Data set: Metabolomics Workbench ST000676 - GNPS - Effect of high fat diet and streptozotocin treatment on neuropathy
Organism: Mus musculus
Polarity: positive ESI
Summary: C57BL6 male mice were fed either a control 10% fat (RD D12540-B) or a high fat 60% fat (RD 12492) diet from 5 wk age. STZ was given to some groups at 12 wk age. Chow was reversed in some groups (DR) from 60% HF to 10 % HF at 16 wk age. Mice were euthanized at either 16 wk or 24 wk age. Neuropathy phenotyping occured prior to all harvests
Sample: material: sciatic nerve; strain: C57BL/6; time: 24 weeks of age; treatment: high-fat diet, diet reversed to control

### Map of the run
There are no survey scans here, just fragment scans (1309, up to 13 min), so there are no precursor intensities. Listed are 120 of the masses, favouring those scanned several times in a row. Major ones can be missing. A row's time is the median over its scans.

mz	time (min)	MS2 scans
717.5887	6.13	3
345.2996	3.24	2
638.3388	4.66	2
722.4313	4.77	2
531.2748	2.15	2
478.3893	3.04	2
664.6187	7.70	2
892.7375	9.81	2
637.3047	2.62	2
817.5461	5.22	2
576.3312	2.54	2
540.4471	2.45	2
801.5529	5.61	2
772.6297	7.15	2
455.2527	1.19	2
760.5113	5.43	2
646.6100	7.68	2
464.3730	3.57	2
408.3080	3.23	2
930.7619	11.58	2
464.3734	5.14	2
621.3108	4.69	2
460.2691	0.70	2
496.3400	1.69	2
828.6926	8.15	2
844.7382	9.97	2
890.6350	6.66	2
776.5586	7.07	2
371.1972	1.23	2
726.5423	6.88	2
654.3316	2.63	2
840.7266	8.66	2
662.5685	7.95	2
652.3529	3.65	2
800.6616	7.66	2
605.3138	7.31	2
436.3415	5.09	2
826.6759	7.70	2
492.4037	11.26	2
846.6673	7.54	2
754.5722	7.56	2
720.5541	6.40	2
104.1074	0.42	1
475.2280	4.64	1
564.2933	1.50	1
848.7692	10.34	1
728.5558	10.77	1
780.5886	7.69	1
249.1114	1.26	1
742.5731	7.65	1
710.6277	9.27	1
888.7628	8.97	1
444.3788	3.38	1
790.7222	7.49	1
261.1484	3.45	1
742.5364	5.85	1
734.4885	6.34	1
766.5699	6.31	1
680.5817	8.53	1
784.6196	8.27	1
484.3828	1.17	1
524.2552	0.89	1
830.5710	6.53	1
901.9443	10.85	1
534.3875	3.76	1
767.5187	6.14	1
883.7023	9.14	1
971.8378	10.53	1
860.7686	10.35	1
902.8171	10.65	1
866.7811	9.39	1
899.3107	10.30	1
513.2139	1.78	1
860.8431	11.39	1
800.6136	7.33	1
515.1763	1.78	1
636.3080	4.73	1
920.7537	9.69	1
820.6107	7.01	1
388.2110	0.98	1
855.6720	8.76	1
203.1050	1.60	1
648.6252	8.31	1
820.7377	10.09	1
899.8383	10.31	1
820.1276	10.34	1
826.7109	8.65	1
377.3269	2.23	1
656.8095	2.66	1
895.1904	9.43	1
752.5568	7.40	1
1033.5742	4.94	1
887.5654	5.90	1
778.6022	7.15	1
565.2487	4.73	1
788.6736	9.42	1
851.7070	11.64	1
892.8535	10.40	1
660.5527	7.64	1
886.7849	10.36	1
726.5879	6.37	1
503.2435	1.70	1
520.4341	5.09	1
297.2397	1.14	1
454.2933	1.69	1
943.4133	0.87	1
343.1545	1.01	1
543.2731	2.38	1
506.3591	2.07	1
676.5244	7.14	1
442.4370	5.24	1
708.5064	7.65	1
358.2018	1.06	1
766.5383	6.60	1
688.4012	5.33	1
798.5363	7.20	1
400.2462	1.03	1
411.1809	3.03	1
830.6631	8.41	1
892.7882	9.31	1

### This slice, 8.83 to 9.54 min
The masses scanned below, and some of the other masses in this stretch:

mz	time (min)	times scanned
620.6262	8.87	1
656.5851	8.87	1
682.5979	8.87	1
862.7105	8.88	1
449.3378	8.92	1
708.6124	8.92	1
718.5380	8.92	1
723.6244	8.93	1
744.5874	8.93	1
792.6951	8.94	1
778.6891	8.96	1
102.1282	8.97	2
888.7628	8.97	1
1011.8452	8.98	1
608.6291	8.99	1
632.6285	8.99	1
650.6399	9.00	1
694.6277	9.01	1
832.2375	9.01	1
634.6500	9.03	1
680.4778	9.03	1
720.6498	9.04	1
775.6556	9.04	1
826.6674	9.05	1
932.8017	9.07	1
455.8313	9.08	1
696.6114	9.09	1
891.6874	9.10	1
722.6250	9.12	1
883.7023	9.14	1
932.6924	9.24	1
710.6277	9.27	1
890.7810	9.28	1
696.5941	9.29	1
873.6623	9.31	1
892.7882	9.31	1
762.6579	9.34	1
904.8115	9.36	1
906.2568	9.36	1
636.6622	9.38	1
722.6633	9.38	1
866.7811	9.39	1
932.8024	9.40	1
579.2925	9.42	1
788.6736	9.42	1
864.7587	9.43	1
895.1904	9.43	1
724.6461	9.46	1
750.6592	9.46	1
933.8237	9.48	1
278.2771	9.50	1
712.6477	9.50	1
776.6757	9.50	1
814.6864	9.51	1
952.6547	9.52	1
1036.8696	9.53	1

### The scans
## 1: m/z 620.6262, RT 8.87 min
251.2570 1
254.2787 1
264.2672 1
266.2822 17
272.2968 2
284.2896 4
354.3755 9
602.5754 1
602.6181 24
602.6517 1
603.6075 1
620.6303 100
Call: Best ion formula, uncertain: C41H80NO2+. The selected precursor is its M+2 isotope peak.

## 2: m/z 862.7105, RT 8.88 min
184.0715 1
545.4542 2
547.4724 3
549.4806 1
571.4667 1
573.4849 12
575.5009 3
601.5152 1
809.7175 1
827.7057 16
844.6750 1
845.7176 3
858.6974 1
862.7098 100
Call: Composition C50H97NNaO8+; not identified further. Confidence 0.97. Class: Sphingolipids. Another ion of the same compound would help confirm this.
Peak assignments:
  545.4542 C33H62NaO4+
  547.4724 C35H63O4+
  549.4806 C33H66NaO4+
  571.4667 C35H64NaO4+
  573.4849 C35H66NaO4+
  601.5152 C37H70NaO4+
  809.7175 C50H97O7+ (loss of NNaO)
  862.7098 C50H97NNaO8+ (precursor)

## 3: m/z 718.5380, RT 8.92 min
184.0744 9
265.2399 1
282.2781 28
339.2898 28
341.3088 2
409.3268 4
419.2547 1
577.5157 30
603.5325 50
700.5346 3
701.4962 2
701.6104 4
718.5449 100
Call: The ion is best explained as C39H77NO8P+.
Peak assignments:
  282.2781 C18H36NO+
  339.2898 C21H39O3+
  577.5157 C37H69O4+

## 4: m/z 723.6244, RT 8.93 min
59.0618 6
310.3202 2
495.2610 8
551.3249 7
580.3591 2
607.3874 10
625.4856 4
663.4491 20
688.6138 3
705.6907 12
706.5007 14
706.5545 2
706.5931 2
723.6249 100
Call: Best ion formula, uncertain: C43H83N2O6+. Another ion of the same compound would help confirm this.

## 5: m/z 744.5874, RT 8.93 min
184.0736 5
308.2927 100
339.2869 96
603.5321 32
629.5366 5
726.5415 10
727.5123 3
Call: Best ion formula, uncertain: C42H83NO7P+. Confidence 0.78. Class: Glycerophospholipids. This scan alone may not settle the call.
Peak assignments:
  184.0736 C5H15NO4P+
  308.2927 C20H38NO+
  339.2869 C21H39O3+
  603.5321 C39H71O4+

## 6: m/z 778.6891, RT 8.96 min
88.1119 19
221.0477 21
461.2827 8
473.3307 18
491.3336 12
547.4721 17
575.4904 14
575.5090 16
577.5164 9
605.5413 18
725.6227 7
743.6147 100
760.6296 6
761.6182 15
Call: Composition C48H92NO6+; not identified further. This scan alone may not settle the call.

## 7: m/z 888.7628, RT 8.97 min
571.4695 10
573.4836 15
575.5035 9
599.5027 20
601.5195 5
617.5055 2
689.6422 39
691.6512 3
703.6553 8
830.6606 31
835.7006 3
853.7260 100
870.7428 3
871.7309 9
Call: Likely formula C55H98O7 ([M+NH4]+, ion C55H102NO7+). Confidence 0.89. Class: Glycerolipids.
Peak assignments:
  571.4695 C37H63O4+
  573.4836 C37H65O4+
  575.5035 C37H67O4+
  599.5027 C39H67O4+
  601.5195 C39H69O4+
  689.6422 C45H85O4+
  703.6553 C46H87O4+
  853.7260 C55H97O6+ (loss of H2O + NH3)
  871.7309 C55H99O7+ (loss of NH3)

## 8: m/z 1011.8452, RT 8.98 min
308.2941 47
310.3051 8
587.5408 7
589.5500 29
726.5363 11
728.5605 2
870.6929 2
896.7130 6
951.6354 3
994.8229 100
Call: Likely formula C59H112NO8P ([M+NH4]+, ion C59H116N2O8P+). Confidence 0.75.
Peak assignments:
  308.2941 C20H38NO+
  726.5363 C41H77NO7P+
  896.7130 C52H99NO8P+
  994.8229 C59H113NO8P+ (loss of NH3)
Possible structures for C59H112NO8P [M+NH4]+ (probability):
  27% CCCCCC=CCC=CCCCCCCCC(=O)OC(COCCCCCCCCCCCCCCCCCC)COP(=O)(O)OCCNC(=O)CCCCCCCC=CCCCCCCCC
  73% other

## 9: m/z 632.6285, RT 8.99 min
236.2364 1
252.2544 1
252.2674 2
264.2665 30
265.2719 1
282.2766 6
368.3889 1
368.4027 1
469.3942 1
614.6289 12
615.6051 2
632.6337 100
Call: Likely formula C42H83NO3 ([M+H-H2O]+, ion C42H82NO2+). Confidence 0.98. Class: Sphingolipids.
Peak assignments:
  252.2674 C17H34N+
  264.2665 C18H34N+
  282.2766 C18H36NO+
  615.6051 C42H79O2+ (loss of NH3)
  632.6337 C42H82NO2+ (precursor)

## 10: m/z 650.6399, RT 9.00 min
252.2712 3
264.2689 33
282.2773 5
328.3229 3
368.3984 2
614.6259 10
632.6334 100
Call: Appears at about the same time as scan 9, and together they fit one molecule, C42H83NO3, as [M+H-H2O]+ there and [M+H]+ here. The fragments point to ceramide: Cer 18:1;O2/24:0, C42H83NO3, [M+H]+. Double-bond positions are not determined.
Peak assignments:
  264.2689 C18H34N+
  282.2773 C18H36NO+
  614.6259 C42H80NO+ (loss of 2 H2O)
  632.6334 C42H82NO2+ (loss of H2O)

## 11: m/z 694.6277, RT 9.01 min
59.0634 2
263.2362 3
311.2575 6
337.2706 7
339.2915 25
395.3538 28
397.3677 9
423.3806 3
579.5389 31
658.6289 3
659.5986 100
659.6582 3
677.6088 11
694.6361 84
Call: Composition C43H84NO5+; not identified further. Confidence 1.00. Class: Glycerolipids.
Peak assignments:
  311.2575 C19H35O3+
  337.2706 C21H37O3+
  339.2915 C24H37N+•
  397.3677 C25H49O3+
  579.5389 C40H69NO+•
  659.5986 C43H79O4+ (loss of H2O + NH3)
  677.6088 C43H81O5+ (loss of NH3)
  694.6361 C43H84NO5+ (precursor)

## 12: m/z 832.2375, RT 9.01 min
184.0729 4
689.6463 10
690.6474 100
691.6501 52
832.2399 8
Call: Reads as siloxane background ion. This scan alone may not settle the call. Confidence 0.93.

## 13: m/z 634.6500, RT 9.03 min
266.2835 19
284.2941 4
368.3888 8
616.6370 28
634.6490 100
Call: Composition C42H84NO2+; not identified further. Confidence 1.00.
Peak assignments:
  266.2835 C18H36N+
  284.2941 C18H38NO+
  368.3888 C24H50NO+
  616.6370 C42H82NO+ (loss of H2O)
  634.6490 C42H84NO2+ (precursor)

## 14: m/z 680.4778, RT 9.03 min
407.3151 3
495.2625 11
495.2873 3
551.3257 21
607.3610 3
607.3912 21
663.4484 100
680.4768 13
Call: [M+NH4]+ of C42H63O4P; best candidate, uncertain: Tris(2,4-di-tert-butylphenyl)phosphate, CC(C)(C)c1ccc(OP(=O)(Oc2ccc(C(C)(C)C)cc2C(C)(C)C)Oc2ccc(C(C)(C)C)cc2C(C)(C)C)c(C(C)(C)C)c1. Confidence 0.61. Class: Organic phosphoric acids and derivatives.
Peak assignments:
  495.2625 C30H40O4P+
  551.3257 C34H48O4P+
  607.3912 C38H56O4P+ (loss of C4H11N)
  663.4484 C42H64O4P+ (loss of NH3)
  680.4768 C42H67NO4P+ (precursor)
Possible structures for C42H63O4P [M+NH4]+ (probability):
  61% Tris(2,4-di-tert-butylphenyl)phosphate, CC(C)(C)c1ccc(OP(=O)(Oc2ccc(C(C)(C)C)cc2C(C)(C)C)Oc2ccc(C(C)(C)C)cc2C(C)(C)C)c(C(C)(C)C)c1
  4% tris(3,5-ditert-butylphenyl) phosphate, CC(C)(C)c1cc(OP(=O)(Oc2cc(C(C)(C)C)cc(C(C)(C)C)c2)Oc2cc(C(C)(C)C)cc(C(C)(C)C)c2)cc(C(C)(C)C)c1
  35% other

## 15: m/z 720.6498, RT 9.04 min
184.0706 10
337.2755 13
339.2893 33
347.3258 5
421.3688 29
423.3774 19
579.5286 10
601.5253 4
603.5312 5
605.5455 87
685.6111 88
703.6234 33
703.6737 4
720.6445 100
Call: Lipid: DG 42:3 (C45H82O5, [M+NH4]+).
Peak assignments:
  337.2755 C24H35N+•
  339.2893 C21H39O3+
  421.3688 C27H49O3+
  579.5286 C37H71O4+
  603.5312 C39H71O4+
  605.5455 C39H73O4+
  685.6111 C45H81O4+ (loss of H2O + NH3)
  703.6234 C45H83O5+ (loss of NH3)
  720.6445 C45H86NO5+ (precursor)

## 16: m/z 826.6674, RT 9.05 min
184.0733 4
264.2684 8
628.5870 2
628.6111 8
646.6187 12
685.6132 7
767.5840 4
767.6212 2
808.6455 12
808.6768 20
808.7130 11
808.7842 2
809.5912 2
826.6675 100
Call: Best ion formula, uncertain: C48H93NO7P+.

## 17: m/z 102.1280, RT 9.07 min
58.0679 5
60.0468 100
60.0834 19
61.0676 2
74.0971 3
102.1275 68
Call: Best ion formula, uncertain: C6H16N+.

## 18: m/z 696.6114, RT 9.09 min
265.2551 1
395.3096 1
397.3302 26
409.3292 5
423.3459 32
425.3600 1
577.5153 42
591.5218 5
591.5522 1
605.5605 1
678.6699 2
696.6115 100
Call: Likely formula C42H78O6 ([M+NH4]+, ion C42H82NO6+). Confidence 0.98. Class: Glycerolipids.
Peak assignments:
  397.3302 C24H45O4+
  409.3292 C25H45O4+
  423.3459 C26H47O4+
  577.5153 C37H69O4+
  591.5218 C37H69NO4+•
  696.6115 C42H82NO6+ (precursor)

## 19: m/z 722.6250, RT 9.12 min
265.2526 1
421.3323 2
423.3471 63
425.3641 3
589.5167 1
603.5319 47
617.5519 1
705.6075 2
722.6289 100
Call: Likely formula C44H80O6 ([M+NH4]+, ion C44H84NO6+). Confidence 0.99. Class: Glycerolipids.
Peak assignments:
  423.3471 C26H47O4+
  425.3641 C26H49O4+
  603.5319 C39H71O4+
  722.6289 C44H84NO6+ (precursor)

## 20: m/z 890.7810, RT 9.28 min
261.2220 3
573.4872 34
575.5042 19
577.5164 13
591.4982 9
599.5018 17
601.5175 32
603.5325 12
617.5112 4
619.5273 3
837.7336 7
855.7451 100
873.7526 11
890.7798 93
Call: Best ion formula, uncertain: C55H104NO7+.
Peak assignments:
  573.4872 C37H65O4+
  575.5042 C37H67O4+
  577.5164 C37H69O4+
  591.4982 C37H67O5+
  601.5175 C39H69O4+
  603.5325 C39H71O4+
  837.7336 C55H97O5+ (loss of 2 H2O + NH3)
  855.7451 C55H99O6+ (loss of H2O + NH3)
  873.7526 C55H101O7+ (loss of NH3)
  890.7798 C55H104NO7+ (precursor)

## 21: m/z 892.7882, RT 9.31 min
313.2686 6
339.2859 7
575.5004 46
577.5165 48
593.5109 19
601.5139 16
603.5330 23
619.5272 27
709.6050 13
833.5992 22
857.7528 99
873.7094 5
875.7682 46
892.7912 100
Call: Likely formula C55H102O7 ([M+NH4]+, ion C55H106NO7+). Confidence 0.96. Class: Glycerolipids.
Peak assignments:
  339.2859 C21H39O3+
  575.5004 C37H67O4+
  577.5165 C37H69O4+
  593.5109 C37H69O5+
  603.5330 C39H71O4+
  619.5272 C39H71O5+
  857.7528 C55H101O6+ (loss of H2O + NH3)
  875.7682 C55H103O7+ (loss of NH3)
  892.7912 C55H106NO7+ (precursor)

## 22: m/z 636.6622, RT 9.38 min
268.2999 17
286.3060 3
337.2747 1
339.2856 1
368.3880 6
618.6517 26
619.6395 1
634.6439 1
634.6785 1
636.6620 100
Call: Tentatively N-[(2S,3R)-3-hydroxyoctadecan-2-yl]tetracosanamide, CCCCCCCCCCCCCCCCCCCCCCCC(=O)NC(C)C(O)CCCCCCCCCCCCCCC or a related isomer (C42H85NO2, [M+H]+). Confidence 0.53.
Peak assignments:
  268.2999 C18H38N+
  368.3880 C24H50NO+
  618.6517 C42H84NO+ (loss of H2O)
  636.6620 C42H86NO2+ (precursor)

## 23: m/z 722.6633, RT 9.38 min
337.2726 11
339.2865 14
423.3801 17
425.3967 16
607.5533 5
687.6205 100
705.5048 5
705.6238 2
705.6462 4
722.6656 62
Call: Composition C45H88NO5+; not identified further. This scan alone may not settle the call.

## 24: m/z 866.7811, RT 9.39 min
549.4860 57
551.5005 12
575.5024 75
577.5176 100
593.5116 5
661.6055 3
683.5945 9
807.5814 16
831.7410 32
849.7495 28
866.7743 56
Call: Likely formula C53H100O7 ([M+NH4]+, ion C53H104NO7+). Confidence 0.97. Class: Glycerolipids.
Peak assignments:
  549.4860 C35H65O4+
  551.5005 C35H67O4+
  577.5176 C37H69O4+
  593.5116 C37H69O5+
  831.7410 C53H99O6+ (loss of H2O + NH3)
  849.7495 C53H101O7+ (loss of NH3)
  866.7743 C53H104NO7+ (precursor)

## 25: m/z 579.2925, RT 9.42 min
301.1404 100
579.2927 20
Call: Composition C32H44NaO8+; not identified further. This scan alone may not settle the call. Confidence 0.91.

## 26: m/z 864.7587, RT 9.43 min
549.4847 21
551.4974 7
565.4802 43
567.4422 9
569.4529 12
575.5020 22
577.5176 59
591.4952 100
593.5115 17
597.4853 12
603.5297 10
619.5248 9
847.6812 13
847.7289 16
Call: Best ion formula, uncertain: C53H102NO7+.
Peak assignments:
  549.4847 C35H65O4+
  565.4802 C35H65O5+
  575.5020 C37H67O4+
  577.5176 C37H69O4+
  591.4952 C37H67O5+
  593.5115 C37H69O5+
  603.5297 C39H71O4+
  619.5248 C39H71O5+

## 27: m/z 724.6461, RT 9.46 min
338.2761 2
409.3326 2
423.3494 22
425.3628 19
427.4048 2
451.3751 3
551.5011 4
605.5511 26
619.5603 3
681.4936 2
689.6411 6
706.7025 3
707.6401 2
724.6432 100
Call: Composition C44H86NO6+; not identified further. Confidence 0.96. Class: Glycerolipids.
Peak assignments:
  409.3326 C25H45O4+
  425.3628 C26H49O4+
  451.3751 C28H51O4+
  551.5011 C35H67O4+
  619.5603 C40H75O4+
  724.6432 C44H86NO6+ (precursor)

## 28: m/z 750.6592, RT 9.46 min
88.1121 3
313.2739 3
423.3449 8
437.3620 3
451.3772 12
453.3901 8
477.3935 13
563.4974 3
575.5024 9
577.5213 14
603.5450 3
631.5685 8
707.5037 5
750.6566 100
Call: Composition C46H88NO6+; not identified further. Confidence 1.00. Class: Glycerolipids.
Peak assignments:
  313.2739 C19H37O3+
  423.3449 C26H47O4+
  437.3620 C27H49O4+
  451.3772 C28H51O4+
  453.3901 C28H53O4+
  477.3935 C30H53O4+
  575.5024 C37H67O4+
  577.5213 C37H69O4+
  603.5450 C43H71O+
  750.6566 C46H88NO6+ (precursor)

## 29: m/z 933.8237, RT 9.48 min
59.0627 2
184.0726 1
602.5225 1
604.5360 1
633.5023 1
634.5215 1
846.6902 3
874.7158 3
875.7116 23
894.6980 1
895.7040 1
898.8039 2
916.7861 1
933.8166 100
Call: Best ion formula, uncertain: C57H109N2O7+. Another ion of the same compound would help confirm this.

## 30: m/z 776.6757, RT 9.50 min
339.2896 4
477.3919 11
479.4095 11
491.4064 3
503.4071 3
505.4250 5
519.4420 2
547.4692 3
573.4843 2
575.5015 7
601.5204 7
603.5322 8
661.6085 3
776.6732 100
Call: Level 3: TG 45:3 | C48H86O6 | [M+NH4]+. Sum composition; the individual chains are not resolved.
Peak assignments:
  339.2896 C21H39O3+
  477.3919 C30H53O4+
  479.4095 C30H55O4+
  491.4064 C31H55O4+
  503.4071 C32H55O4+
  505.4250 C32H57O4+
  519.4420 C33H59O4+
  547.4692 C35H63O4+
  573.4843 C37H65O4+
  575.5015 C37H67O4+
  601.5204 C39H69O4+
  603.5322 C39H71O4+
  661.6085 C43H81O4+
  776.6732 C48H90NO6+ (precursor)

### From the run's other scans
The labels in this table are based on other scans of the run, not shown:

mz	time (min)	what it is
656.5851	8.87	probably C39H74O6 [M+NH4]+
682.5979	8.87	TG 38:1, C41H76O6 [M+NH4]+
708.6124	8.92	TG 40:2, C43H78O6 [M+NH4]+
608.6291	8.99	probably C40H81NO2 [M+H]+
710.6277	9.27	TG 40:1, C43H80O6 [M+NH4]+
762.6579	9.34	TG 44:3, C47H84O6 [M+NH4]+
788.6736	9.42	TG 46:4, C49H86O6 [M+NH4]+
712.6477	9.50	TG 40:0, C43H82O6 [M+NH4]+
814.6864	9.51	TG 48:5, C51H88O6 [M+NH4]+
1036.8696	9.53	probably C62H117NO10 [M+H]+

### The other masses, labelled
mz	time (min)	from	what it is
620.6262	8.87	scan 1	perhaps an isotope peak of C41H80NO2+
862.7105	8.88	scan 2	probably C50H97NNaO8+
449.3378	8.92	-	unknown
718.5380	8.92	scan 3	C39H77NO8P+
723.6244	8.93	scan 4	tentatively C43H83N2O6+
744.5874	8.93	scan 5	tentatively C42H83NO7P+
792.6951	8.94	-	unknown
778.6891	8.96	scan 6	probably C48H92NO6+
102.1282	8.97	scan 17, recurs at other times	tentatively C6H16N+ (perhaps background, or a peak's tail)
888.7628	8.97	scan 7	probably C55H98O7 [M+NH4]+
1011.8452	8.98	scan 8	probably C59H112NO8P [M+NH4]+
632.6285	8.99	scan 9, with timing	probably [M+H-H2O]+ of the molecule that gives 650.6399 (Cer 18:1;O2/24:0)
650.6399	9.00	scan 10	Cer 18:1;O2/24:0, C42H83NO3 [M+H]+
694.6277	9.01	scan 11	C43H84NO5+
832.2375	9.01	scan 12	probably a siloxane background ion
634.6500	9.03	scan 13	C42H84NO2+
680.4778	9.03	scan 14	tentatively Tris(2,4-di-tert-butylphenyl)phosphate, C42H63O4P [M+NH4]+, usually a lab contaminant
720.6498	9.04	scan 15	DG 42:3, C45H82O5 [M+NH4]+
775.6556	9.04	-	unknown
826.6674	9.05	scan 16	tentatively C48H93NO7P+
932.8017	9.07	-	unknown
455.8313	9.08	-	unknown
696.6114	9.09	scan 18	probably C42H78O6 [M+NH4]+
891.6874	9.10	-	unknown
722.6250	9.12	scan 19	probably C44H80O6 [M+NH4]+
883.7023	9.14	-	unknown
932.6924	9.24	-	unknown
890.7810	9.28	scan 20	tentatively C55H104NO7+
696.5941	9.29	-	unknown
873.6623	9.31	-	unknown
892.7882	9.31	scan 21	probably C55H102O7 [M+NH4]+
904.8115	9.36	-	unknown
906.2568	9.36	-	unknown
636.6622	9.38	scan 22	tentatively N-[(2S,3R)-3-hydroxyoctadecan-2-yl]tetracosanamide or an isomer, C42H85NO2 [M+H]+
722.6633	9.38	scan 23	probably C45H88NO5+
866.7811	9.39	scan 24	probably C53H100O7 [M+NH4]+
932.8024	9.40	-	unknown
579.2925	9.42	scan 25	probably C32H44NaO8+
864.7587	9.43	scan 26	tentatively C53H102NO7+
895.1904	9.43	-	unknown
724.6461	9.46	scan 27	C44H86NO6+
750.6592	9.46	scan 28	C46H88NO6+
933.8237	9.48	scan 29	tentatively C57H109N2O7+
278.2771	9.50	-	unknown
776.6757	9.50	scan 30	TG 45:3, C48H86O6 [M+NH4]+
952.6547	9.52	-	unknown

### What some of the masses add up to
- At 9.00 min, 2 masses probably come from one molecule, Cer 18:1;O2/24:0 (C42H83NO3): 650.6399 [M+H]+ and 632.6285 [M+H-H2O]+.